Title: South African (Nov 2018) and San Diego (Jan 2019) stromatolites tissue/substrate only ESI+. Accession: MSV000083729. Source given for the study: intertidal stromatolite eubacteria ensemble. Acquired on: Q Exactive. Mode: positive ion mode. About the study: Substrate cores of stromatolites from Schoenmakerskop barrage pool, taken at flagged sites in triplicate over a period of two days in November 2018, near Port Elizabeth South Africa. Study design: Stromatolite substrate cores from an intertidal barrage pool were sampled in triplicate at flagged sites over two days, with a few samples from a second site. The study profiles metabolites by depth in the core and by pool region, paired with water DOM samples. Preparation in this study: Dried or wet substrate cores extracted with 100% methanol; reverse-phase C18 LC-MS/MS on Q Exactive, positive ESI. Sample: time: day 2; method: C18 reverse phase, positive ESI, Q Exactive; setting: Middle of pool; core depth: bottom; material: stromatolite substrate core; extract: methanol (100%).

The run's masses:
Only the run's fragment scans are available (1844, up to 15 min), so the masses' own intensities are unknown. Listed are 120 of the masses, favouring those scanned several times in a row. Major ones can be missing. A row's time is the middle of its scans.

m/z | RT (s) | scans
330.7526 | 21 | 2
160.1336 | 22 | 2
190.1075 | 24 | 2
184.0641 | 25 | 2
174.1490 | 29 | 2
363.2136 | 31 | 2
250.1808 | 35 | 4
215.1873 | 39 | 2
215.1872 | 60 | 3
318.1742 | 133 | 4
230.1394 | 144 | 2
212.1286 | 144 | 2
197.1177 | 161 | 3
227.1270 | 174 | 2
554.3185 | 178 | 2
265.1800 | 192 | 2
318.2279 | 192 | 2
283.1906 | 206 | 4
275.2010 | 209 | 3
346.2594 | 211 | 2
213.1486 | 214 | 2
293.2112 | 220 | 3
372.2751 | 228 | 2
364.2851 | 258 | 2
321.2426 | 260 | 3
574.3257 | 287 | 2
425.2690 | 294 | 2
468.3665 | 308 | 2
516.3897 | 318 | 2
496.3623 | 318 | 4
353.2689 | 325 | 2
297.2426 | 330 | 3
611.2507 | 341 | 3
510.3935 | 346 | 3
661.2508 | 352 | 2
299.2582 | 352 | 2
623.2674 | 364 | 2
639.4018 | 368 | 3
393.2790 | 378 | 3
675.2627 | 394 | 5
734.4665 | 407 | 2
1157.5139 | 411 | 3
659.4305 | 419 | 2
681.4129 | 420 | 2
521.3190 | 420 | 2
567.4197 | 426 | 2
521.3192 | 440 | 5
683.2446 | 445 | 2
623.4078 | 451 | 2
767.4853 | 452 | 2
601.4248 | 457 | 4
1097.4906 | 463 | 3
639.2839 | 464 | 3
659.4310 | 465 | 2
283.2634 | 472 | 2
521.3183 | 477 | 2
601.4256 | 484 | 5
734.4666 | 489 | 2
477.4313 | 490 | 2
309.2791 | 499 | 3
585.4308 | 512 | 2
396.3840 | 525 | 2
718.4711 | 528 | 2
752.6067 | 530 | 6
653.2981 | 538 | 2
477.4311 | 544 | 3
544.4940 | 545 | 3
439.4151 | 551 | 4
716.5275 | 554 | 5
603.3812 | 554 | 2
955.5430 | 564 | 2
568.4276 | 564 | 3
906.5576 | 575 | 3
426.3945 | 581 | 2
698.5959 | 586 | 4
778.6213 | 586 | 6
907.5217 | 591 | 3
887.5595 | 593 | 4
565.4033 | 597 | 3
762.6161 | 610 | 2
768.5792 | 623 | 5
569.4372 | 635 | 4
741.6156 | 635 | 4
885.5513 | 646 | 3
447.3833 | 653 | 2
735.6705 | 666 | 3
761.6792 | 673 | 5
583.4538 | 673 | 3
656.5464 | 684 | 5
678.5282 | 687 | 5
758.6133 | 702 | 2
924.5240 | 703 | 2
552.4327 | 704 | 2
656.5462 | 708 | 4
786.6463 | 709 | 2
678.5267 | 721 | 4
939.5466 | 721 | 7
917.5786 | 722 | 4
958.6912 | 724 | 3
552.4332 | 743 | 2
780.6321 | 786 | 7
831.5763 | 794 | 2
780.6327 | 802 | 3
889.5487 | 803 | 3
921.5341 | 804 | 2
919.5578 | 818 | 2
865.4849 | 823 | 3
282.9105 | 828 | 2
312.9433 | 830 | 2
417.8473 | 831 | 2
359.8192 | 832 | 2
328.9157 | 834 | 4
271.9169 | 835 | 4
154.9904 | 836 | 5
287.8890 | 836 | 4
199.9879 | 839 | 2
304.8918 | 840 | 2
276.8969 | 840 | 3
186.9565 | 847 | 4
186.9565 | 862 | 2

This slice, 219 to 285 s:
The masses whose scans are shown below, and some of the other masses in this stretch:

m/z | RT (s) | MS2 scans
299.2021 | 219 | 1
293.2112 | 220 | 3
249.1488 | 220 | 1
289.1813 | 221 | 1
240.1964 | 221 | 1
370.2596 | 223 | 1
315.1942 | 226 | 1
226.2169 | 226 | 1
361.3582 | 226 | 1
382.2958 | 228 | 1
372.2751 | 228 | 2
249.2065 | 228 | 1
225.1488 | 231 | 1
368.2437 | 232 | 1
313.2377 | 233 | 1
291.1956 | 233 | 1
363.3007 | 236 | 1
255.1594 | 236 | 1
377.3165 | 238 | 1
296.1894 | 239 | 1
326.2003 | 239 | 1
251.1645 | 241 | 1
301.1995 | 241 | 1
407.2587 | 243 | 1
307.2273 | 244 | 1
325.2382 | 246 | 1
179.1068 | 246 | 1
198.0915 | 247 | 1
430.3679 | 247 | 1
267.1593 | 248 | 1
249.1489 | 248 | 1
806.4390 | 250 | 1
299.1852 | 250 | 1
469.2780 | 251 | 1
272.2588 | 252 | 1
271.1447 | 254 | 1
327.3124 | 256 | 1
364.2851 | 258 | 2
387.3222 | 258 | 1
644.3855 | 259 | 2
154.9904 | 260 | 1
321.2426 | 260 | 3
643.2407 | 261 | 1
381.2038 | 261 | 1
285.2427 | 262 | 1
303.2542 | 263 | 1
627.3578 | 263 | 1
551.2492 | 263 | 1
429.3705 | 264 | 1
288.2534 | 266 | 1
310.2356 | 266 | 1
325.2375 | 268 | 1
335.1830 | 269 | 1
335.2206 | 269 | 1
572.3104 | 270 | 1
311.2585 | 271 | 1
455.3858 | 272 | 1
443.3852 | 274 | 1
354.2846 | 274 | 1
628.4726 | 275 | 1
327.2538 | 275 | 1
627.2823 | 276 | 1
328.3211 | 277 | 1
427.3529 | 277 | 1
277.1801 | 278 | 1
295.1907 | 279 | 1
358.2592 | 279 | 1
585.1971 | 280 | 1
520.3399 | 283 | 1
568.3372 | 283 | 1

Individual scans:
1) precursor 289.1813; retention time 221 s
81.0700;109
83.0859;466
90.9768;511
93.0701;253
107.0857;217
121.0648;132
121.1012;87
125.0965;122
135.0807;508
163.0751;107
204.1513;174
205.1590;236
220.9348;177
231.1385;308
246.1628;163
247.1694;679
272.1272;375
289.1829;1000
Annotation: Low-mass fragments fit 135.0807 C9H11O+, 125.0965 C8H13O+, 121.1012 C9H13+, 107.0857 C8H11+, 93.0701 C7H9+, 83.0859 C6H11+, 81.0700 C6H9+.

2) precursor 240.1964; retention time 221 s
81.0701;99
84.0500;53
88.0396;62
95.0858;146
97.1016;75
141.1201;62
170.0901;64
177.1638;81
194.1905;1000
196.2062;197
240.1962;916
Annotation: The ion is C14H26NO2+. Estimated probability 0.99. Likely class: Carboxylic acids and derivatives.
Assigned peaks: 240.1962 precursor | 196.2062 C13H26N+ loss of CO2 | 194.1905 C13H24N+ loss of CH2O2 | 177.1638 C13H21+ loss of CH5NO2 | 97.1016 C7H13+ loss of C7H13NO2 | 95.0858 C7H11+ loss of C7H15NO2 | 88.0396 C3H6NO2+ loss of C11H20 | 81.0701 C6H9+ loss of C8H17NO2

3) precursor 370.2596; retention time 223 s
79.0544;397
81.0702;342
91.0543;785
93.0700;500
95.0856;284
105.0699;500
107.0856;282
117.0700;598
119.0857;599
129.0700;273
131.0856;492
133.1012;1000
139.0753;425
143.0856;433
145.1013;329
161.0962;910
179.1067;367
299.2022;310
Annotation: Likely formula C20H32O5 ([M+NH4]+, ion C20H36NO5+). Estimated probability 0.96.
Assigned peaks: 299.2022 C20H27O2+ | 179.1067 C11H15O2+ loss of C9H21NO3 | 161.0962 C11H13O+ | 145.1013 C11H13+ | 143.0856 C11H11+ | 139.0753 C8H11O2+ | 133.1012 C10H13+ | 131.0856 C10H11+ | 129.0700 C10H9+ | 119.0857 C9H11+ | 117.0700 C9H9+ | 107.0856 C8H11+ | 105.0699 C8H9+ | 95.0856 C7H11+ | 93.0700 C7H9+ | 91.0543 C7H7+ | 81.0702 C6H9+ | 79.0544 C6H7+

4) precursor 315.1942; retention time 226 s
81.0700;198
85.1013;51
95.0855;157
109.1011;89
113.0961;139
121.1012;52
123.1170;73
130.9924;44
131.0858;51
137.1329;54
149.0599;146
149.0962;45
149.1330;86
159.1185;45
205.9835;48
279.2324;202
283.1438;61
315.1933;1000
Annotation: Best ion formula, uncertain: C18H28NaO3+. This ion alone may not settle the call. Estimated probability 0.84.
Assigned peaks: 315.1933 precursor | 149.1330 C11H17+ loss of C7H11NaO3 | 149.0962 C10H13O+ loss of C8H15NaO2 | 149.0599 C9H9O2+ loss of C9H19NaO | 137.1329 C10H17+ loss of C8H11NaO3 | 131.0858 C10H11+ loss of C8H17NaO3 | 123.1170 C9H15+ loss of C9H13NaO3 | 121.1012 C9H13+ loss of C9H15NaO3 | 113.0961 C7H13O+ | 109.1011 C8H13+ | 95.0855 C7H11+ | 85.1013 C6H13+ | 81.0700 C6H9+

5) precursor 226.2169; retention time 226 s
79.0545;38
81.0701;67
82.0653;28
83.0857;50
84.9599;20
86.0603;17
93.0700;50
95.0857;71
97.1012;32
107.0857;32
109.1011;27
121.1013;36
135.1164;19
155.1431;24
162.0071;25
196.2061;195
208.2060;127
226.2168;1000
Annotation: The ion is C14H28NO+. Estimated probability 1.00.
Assigned peaks: 226.2168 precursor | 208.2060 C14H26N+ loss of H2O | 196.2061 C13H26N+ loss of CH2O | 155.1431 C10H19O+ loss of C4H9N | 121.1013 C9H13+ | 109.1011 C8H13+ loss of C6H15NO | 107.0857 C8H11+ | 97.1012 C7H13+ loss of C7H15NO | 95.0857 C7H11+ loss of C7H17NO | 93.0700 C7H9+ | 86.0603 C4H8NO+ loss of C10H20 | 83.0857 C6H11+ loss of C8H17NO | 82.0653 C5H8N+ loss of C9H20O | 81.0701 C6H9+ loss of C8H19NO | 79.0545 C6H7+

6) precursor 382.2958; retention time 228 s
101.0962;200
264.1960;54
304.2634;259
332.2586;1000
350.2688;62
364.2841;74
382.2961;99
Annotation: The ion is C22H40NO4+. Estimated probability 0.99.
Assigned peaks: 382.2961 precursor | 364.2841 C22H38NO3+ loss of H2O | 350.2688 C21H36NO3+ loss of CH4O | 332.2586 C21H34NO2+ | 304.2634 C20H34NO+ loss of C2H6O3 | 264.1960 C16H26NO2+ loss of C6H14O2 | 101.0962 C6H13O+

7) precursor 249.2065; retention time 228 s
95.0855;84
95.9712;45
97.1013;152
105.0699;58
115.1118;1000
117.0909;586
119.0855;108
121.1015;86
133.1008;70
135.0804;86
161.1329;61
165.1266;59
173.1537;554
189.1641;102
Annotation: Likely formula C13H28O4 ([M+H]+, ion C13H29O4+). Estimated probability 0.96. Likely class: Organooxygen compounds.
Assigned peaks: 173.1537 C10H21O2+ loss of C3H8O2 | 161.1329 C12H17+ | 133.1008 C10H13+ | 121.1015 C9H13+ | 119.0855 C9H11+ | 117.0909 C6H13O2+ loss of C7H16O2 | 115.1118 C7H15O+ loss of C6H14O3 | 105.0699 C8H9+ | 97.1013 C7H13+ | 95.0855 C7H11+

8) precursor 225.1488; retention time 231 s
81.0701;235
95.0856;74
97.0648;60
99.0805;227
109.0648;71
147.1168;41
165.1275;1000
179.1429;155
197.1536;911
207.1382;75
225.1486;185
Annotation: The ion is C13H21O3+. Estimated probability 1.00.
Assigned peaks: 225.1486 precursor | 207.1382 C13H19O2+ loss of H2O | 197.1536 C12H21O2+ loss of CO | 179.1429 C12H19O+ loss of CH2O2 | 165.1275 C11H17O+ loss of C2H4O2 | 147.1168 C11H15+ loss of C2H6O3 | 109.0648 C7H9O+ loss of C6H12O2 | 99.0805 C6H11O+ loss of C7H10O2 | 97.0648 C6H9O+ loss of C7H12O2 | 95.0856 C7H11+ loss of C6H10O3 | 81.0701 C6H9+ loss of C7H12O3

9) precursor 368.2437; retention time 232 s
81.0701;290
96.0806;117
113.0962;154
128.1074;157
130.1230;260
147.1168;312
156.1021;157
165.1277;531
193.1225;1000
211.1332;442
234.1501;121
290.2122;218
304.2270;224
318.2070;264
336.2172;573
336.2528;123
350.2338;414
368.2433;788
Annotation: The ion is C20H34NO5+. Estimated probability 0.99.
Assigned peaks: 368.2433 precursor | 350.2338 C20H32NO4+ loss of H2O | 336.2172 C19H30NO4+ loss of CH4O | 318.2070 C19H28NO3+ | 304.2270 C19H30NO2+ loss of CH2O2 + H2O | 290.2122 C18H28NO2+ loss of C2H6O3 | 234.1501 C14H20NO2+ loss of C6H14O3 | 211.1332 C12H19O3+ loss of C8H15NO2 | 193.1225 C12H17O2+ loss of C8H17NO3 | 165.1277 C11H17O+ | 156.1021 C8H14NO2+ | 147.1168 C11H15+ | 130.1230 C7H16NO+ | 128.1074 C7H14NO+ | 113.0962 C7H13O+ | 96.0806 C6H10N+ | 81.0701 C6H9+

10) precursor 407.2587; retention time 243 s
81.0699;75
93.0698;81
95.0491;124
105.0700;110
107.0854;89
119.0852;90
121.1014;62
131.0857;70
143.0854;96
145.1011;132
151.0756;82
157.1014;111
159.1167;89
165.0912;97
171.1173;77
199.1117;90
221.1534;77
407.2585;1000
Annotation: Best ion formula, uncertain: C27H35O3+. Estimated probability 0.84.
Assigned peaks: 407.2585 precursor | 221.1534 C14H21O2+ loss of C13H14O | 199.1117 C14H15O+ | 171.1173 C13H15+ | 165.0912 C10H13O2+ | 159.1167 C12H15+ | 157.1014 C12H13+ | 151.0756 C9H11O2+ | 145.1011 C11H13+ | 143.0854 C11H11+ | 131.0857 C10H11+ | 121.1014 C9H13+ | 119.0852 C9H11+ | 107.0854 C8H11+ | 105.0700 C8H9+ | 95.0491 C6H7O+ | 93.0698 C7H9+ | 81.0699 C6H9+

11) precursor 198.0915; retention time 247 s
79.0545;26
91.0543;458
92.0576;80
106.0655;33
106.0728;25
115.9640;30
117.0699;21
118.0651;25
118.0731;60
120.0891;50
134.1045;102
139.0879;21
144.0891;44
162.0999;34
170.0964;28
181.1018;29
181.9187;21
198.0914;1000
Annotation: Best ion formula, uncertain: C13H12NO+. Estimated probability 0.79.
Assigned peaks: 198.0914 precursor | 170.0964 C12H12N+ loss of CO | 118.0651 C8H8N+ loss of C5H4O | 117.0699 C9H9+ loss of C4H3NO | 106.0655 C7H8N+ loss of C6H4O | 91.0543 C7H7+ loss of C6H5NO | 79.0545 C6H7+ loss of C7H5NO

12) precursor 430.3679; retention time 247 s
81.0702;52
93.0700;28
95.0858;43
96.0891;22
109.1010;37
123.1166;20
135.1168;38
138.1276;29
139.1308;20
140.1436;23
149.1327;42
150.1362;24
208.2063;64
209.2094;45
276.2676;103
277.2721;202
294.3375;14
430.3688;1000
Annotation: Best ion formula, uncertain: C28H48NO2+. Estimated probability 0.55.
Assigned peaks: 430.3688 precursor | 276.2676 C19H34N+ loss of C9H14O2 | 208.2063 C14H26N+ | 149.1327 C11H17+ | 140.1436 C9H18N+ | 138.1276 C9H16N+ | 135.1168 C10H15+ | 123.1166 C9H15+ | 109.1010 C8H13+ | 95.0858 C7H11+ | 93.0700 C7H9+ | 81.0702 C6H9+

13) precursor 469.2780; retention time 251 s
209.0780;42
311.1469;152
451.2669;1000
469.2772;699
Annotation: [M+H]+ of C21H36N6O6; best candidate, uncertain: O=C(O)CCCCCNc1nc(NCCCCCC(=O)O)nc(NCCCCCC(=O)O)n1. Estimated probability 0.69.
Assigned peaks: 469.2772 precursor | 451.2669 C21H35N6O5+ loss of H2O | 311.1469 C12H19N6O4+ loss of C9H18O2
Structure candidates for C21H36N6O6 [M+H]+, most likely first: 69% O=C(O)CCCCCNc1nc(NCCCCCC(=O)O)nc(NCCCCCC(=O)O)n1 | 31% none of these

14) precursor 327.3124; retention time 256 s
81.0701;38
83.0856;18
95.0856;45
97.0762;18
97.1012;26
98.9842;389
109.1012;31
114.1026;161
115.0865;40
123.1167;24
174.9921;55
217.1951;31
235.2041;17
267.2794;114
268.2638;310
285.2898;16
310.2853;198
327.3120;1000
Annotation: Likely formula C18H38N4O ([M+H]+, ion C18H39N4O+). Estimated probability 0.98.
Assigned peaks: 327.3120 precursor | 310.2853 C18H36N3O+ loss of NH3 | 285.2898 C17H37N2O+ loss of CH2N2 | 268.2638 C17H34NO+ loss of CH5N3 | 267.2794 C17H35N2+ loss of CH4N2O | 123.1167 C9H15+ | 115.0865 C5H11N2O+ | 114.1026 C5H12N3+ | 109.1012 C8H13+ | 97.1012 C7H13+ | 97.0762 C5H9N2+ | 95.0856 C7H11+ | 83.0856 C6H11+ | 81.0701 C6H9+
Structure candidates for C18H38N4O [M+H]+, most likely first: 11% N-[4-(diaminomethylideneamino)butyl]tridecanamide, CCCCCCCCCCCCC(=O)NCCCCNC(=N)N (in silico) | 89% none of these

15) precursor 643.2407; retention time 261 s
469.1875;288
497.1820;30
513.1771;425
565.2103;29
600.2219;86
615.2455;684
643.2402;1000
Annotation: Losses from the precursor: CO to 615.2455. Formula candidates: C34H35N4O9+, score 0.17.

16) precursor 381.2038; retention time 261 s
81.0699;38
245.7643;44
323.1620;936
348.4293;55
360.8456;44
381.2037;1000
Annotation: Formula candidates: C17H34O7P+, score 0.25.

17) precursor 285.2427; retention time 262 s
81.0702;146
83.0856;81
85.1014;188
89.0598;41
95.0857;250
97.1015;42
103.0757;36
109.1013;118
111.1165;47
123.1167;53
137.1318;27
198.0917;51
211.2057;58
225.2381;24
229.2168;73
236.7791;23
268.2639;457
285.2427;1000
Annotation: The ion is C17H33O3+. Estimated probability 1.00.
Assigned peaks: 285.2427 precursor | 229.2168 C14H29O2+ loss of C3H4O | 211.2057 C14H27O+ loss of C3H6O2 | 137.1318 C10H17+ loss of C7H16O3 | 123.1167 C9H15+ loss of C8H18O3 | 111.1165 C8H15+ loss of C9H18O3 | 109.1013 C8H13+ loss of C9H20O3 | 103.0757 C5H11O2+ loss of C12H22O | 97.1015 C7H13+ loss of C10H20O3 | 95.0857 C7H11+ loss of C10H22O3 | 85.1014 C6H13+ | 83.0856 C6H11+ | 81.0702 C6H9+

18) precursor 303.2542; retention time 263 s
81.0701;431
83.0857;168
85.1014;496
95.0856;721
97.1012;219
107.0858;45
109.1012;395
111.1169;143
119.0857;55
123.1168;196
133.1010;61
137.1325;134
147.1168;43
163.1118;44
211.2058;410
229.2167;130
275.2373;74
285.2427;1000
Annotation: Level 3: C17H34O4 | [M+H]+ | MG 14:0 or isomer. (monoacylglycerol).
Assigned peaks: 285.2427 C17H33O3+ loss of H2O | 229.2167 C14H29O2+ loss of C3H6O2 | 211.2058 C14H27O+ loss of C3H8O3 | 137.1325 C10H17+ | 123.1168 C9H15+ | 111.1169 C8H15+ loss of C9H20O4 | 109.1012 C8H13+ | 97.1012 C7H13+ | 95.0856 C7H11+ | 85.1014 C6H13+ | 83.0857 C6H11+ | 81.0701 C6H9+

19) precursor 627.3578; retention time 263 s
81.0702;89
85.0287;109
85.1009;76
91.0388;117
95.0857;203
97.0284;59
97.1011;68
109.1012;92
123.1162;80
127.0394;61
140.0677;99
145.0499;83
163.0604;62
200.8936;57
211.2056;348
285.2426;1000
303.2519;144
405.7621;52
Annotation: Best ion formula, uncertain: C29H55O14+.
Assigned peaks: 303.2519 C17H35O4+ | 285.2426 C17H33O3+ | 211.2056 C14H27O+ | 163.0604 C6H11O5+ | 145.0499 C6H9O4+ | 127.0394 C6H7O3+ | 123.1162 C9H15+ | 109.1012 C8H13+ | 97.1011 C7H13+ | 97.0284 C5H5O2+ | 95.0857 C7H11+ | 91.0388 C3H7O3+ | 85.1009 C6H13+ | 85.0287 C4H5O2+ | 81.0702 C6H9+

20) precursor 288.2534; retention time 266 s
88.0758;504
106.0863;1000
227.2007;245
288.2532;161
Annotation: Lauryl diethanolamide, CCCCCCCCCCCC(=O)N(CCO)CCO or a close isomer (C16H33NO3, [M+H]+). Estimated probability 0.99. Likely class: Fatty Acyls.
Assigned peaks: 288.2532 precursor | 227.2007 C14H27O2+ loss of C2H7NO | 106.0863 C4H12NO2+ loss of C12H22O | 88.0758 C4H10NO+
Structure candidates for C16H33NO3 [M+H]+, most likely first: 16% Lauryl diethanolamide, CCCCCCCCCCCC(=O)N(CCO)CCO | 84% none of these

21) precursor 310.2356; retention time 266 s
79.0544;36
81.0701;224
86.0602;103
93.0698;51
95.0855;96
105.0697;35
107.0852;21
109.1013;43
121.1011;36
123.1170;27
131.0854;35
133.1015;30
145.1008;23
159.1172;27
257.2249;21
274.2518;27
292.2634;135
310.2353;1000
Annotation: Elutes with scan 20, and the two masses fit one molecule, C16H33NO3, as [M+H]+ there and [M+Na]+ here. Going by this scan only: Low-mass fragments fit 121.1011 C9H13+, 109.1013 C8H13+, 107.0852 C8H11+, 105.0697 C8H9+, 95.0855 C7H11+, 93.0698 C7H9+, 86.0602 C4H8NO+, 81.0701 C6H9+, 79.0544 C6H7+.

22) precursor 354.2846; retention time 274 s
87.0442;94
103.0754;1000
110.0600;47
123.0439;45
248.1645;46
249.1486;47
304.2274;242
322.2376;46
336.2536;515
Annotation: Best ion formula, uncertain: C17H40NO6+. This scan alone may not settle the call. Estimated probability 0.68.
Assigned peaks: 123.0439 C7H7O2+ | 103.0754 C5H11O2+ | 87.0442 C4H7O2+
Structure candidates for C17H36O6 [M+NH4]+, most likely first: 28% CCCCOCCOCCOCOCCOCCOCCCC | 72% none of these

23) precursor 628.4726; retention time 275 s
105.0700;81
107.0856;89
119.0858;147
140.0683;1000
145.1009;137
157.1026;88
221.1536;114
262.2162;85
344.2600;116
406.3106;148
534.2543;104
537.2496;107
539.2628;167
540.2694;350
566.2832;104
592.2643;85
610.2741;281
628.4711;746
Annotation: Low-mass fragments fit 145.1009 C11H13+, 119.0858 C9H11+, 107.0856 C8H11+, 105.0700 C8H9+.

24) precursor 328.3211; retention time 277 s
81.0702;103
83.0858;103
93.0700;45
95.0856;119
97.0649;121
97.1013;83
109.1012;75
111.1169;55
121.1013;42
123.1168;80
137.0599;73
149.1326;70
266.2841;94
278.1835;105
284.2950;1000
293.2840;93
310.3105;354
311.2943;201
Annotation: Likely formula C20H41NO2 ([M+H]+, ion C20H42NO2+). Estimated probability 0.76.
Assigned peaks: 311.2943 C20H39O2+ loss of NH3 | 310.3105 C20H40NO+ loss of H2O | 293.2840 C20H37O+ loss of H2O + NH3 | 284.2950 C18H38NO+ loss of C2H4O | 266.2841 C18H36N+ loss of C2H6O2 | 149.1326 C11H17+ | 123.1168 C9H15+ | 121.1013 C9H13+ | 111.1169 C8H15+ | 109.1012 C8H13+ | 97.1013 C7H13+ | 97.0649 C6H9O+ | 95.0856 C7H11+ | 93.0700 C7H9+ | 83.0858 C6H11+ | 81.0702 C6H9+

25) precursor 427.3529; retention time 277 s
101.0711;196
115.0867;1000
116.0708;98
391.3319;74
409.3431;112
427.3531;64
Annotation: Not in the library, but it fragments like Ornithine-C19:0 (CCCCCCCCCCCCCCCCCCC(=O)NC(CCCN)C(=O)O) offset by +13.9793 = +O -H2. So [M+H]+ of C24H46N2O4. The scaffold is a hypothesis.
Assigned peaks: 427.3531 precursor | 409.3431 C24H45N2O3+ loss of H2O | 391.3319 C24H43N2O2+ loss of 2 H2O | 116.0708 C5H10NO2+ | 115.0867 C5H11N2O+ | 101.0711 C4H9N2O+

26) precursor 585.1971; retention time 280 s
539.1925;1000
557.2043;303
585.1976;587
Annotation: Losses from the precursor: CO to 557.2043, CH2O2 to 539.1925. Formula candidates: C30H33O12+, score 0.85; C22H37N2O14S+, score 0.09. The first would be C30H32O12 as [M+H]+. If C30H33O12+: fragments: 557.2043 C29H33O11+, 539.1925 C29H31O10+.

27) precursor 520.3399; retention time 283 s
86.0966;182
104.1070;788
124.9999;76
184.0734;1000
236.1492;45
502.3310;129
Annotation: Fragments are those of a lysophosphatidylcholine. Mass fits LPC 18:2, C26H50NO7P, as [M+H]+.
Assigned peaks: 502.3310 C26H49NO6P+ loss of H2O | 184.0734 C5H15NO4P+ | 124.9999 C2H6O4P+ | 104.1070 C5H14NO+ | 86.0966 C5H12N+

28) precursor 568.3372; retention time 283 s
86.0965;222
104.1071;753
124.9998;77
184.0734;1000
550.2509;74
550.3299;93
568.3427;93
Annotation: LPC 22:6, C30H50NO7P, [M+H]+; lysophosphatidylcholine by its class-specific fragments.
Assigned peaks: 568.3427 precursor | 550.3299 C30H49NO6P+ loss of H2O | 184.0734 C5H15NO4P+ | 124.9998 C2H6O4P+ | 104.1071 C5H14NO+ | 86.0965 C5H12N+

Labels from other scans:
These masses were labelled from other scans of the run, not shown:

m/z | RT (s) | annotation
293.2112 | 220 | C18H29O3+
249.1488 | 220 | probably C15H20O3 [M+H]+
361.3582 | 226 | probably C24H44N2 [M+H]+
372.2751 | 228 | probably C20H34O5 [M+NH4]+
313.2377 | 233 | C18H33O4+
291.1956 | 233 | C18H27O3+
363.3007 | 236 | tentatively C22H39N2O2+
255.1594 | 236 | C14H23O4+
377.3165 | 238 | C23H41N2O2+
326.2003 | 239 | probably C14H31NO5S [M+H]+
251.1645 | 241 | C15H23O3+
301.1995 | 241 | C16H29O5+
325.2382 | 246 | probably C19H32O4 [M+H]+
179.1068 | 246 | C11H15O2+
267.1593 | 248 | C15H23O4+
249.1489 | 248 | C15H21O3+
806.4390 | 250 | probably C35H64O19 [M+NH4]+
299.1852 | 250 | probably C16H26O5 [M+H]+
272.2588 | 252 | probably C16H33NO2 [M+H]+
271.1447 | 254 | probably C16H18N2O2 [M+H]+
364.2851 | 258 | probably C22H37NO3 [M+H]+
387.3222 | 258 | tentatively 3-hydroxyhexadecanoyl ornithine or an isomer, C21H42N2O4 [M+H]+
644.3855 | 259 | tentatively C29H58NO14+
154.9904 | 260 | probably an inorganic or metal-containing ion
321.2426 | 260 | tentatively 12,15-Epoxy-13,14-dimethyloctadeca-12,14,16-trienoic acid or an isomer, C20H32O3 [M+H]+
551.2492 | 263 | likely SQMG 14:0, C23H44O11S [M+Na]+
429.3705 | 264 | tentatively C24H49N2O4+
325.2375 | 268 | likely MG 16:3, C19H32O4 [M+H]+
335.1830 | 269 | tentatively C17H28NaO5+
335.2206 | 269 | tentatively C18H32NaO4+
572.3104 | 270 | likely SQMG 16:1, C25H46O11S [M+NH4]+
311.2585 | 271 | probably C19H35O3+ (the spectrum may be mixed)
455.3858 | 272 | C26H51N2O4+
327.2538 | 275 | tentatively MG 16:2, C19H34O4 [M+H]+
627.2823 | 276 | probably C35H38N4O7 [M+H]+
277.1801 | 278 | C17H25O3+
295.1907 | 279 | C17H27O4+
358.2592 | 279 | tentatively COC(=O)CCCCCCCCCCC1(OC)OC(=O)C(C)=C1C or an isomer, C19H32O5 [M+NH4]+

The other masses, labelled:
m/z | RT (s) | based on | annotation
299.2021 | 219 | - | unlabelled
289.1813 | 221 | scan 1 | unlabelled
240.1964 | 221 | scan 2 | C14H26NO2+
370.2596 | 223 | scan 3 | probably C20H32O5 [M+NH4]+
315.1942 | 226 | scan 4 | tentatively C18H28NaO3+
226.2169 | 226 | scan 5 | C14H28NO+
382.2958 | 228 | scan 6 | C22H40NO4+
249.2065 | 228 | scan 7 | probably C13H28O4 [M+H]+
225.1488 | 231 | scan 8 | C13H21O3+
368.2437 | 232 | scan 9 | C20H34NO5+
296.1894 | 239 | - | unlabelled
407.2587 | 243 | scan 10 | tentatively C27H35O3+
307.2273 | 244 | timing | probably [M+H-H2O]+ of the molecule that gives 325.2382 (C19H32O4)
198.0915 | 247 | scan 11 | tentatively C13H12NO+
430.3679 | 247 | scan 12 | tentatively C28H48NO2+
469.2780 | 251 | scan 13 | tentatively O=C(O)CCCCCNc1nc(NCCCCCC(=O)O)nc(NCCCCCC(=O)O)n1, C21H36N6O6 [M+H]+, usually a lab contaminant
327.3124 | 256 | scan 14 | probably C18H38N4O [M+H]+
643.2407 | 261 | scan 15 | unlabelled
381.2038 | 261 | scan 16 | unlabelled
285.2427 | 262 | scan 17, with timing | probably [M+H-H2O]+ of the molecule that gives 303.2542 (tentatively MG 14:0 or an isomer)
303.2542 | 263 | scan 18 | tentatively MG 14:0 or an isomer, C17H34O4 [M+H]+
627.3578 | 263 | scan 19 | tentatively C29H55O14+
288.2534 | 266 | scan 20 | Lauryl diethanolamide or an isomer, C16H33NO3 [M+H]+, usually a lab contaminant
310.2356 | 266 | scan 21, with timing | probably [M+Na]+ of the molecule that gives 288.2534 (Lauryl diethanolamide or an isomer), usually a lab contaminant
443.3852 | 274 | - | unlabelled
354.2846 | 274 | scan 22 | tentatively C17H40NO6+
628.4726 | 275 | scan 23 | unlabelled
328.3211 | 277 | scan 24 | probably C20H41NO2 [M+H]+
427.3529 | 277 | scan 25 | probably C24H46N2O4 [M+H]+
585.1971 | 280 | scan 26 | unlabelled
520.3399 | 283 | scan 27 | LPC 18:2, C26H50NO7P [M+H]+
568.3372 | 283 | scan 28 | LPC 22:6, C30H50NO7P [M+H]+

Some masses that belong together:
- At 246 s, 2 masses probably come from one molecule, C19H32O4: 325.2382 [M+H]+ and 307.2273 [M+H-H2O]+.
- At 263 s, 2 masses probably come from one molecule, tentatively MG 14:0 or an isomer (C17H34O4): 303.2542 [M+H]+ and 285.2427 [M+H-H2O]+.
- At 266 s, 2 masses probably come from one molecule, Lauryl diethanolamide or an isomer (C16H33NO3), usually a lab contaminant: 288.2534 [M+H]+ and 310.2356 [M+Na]+.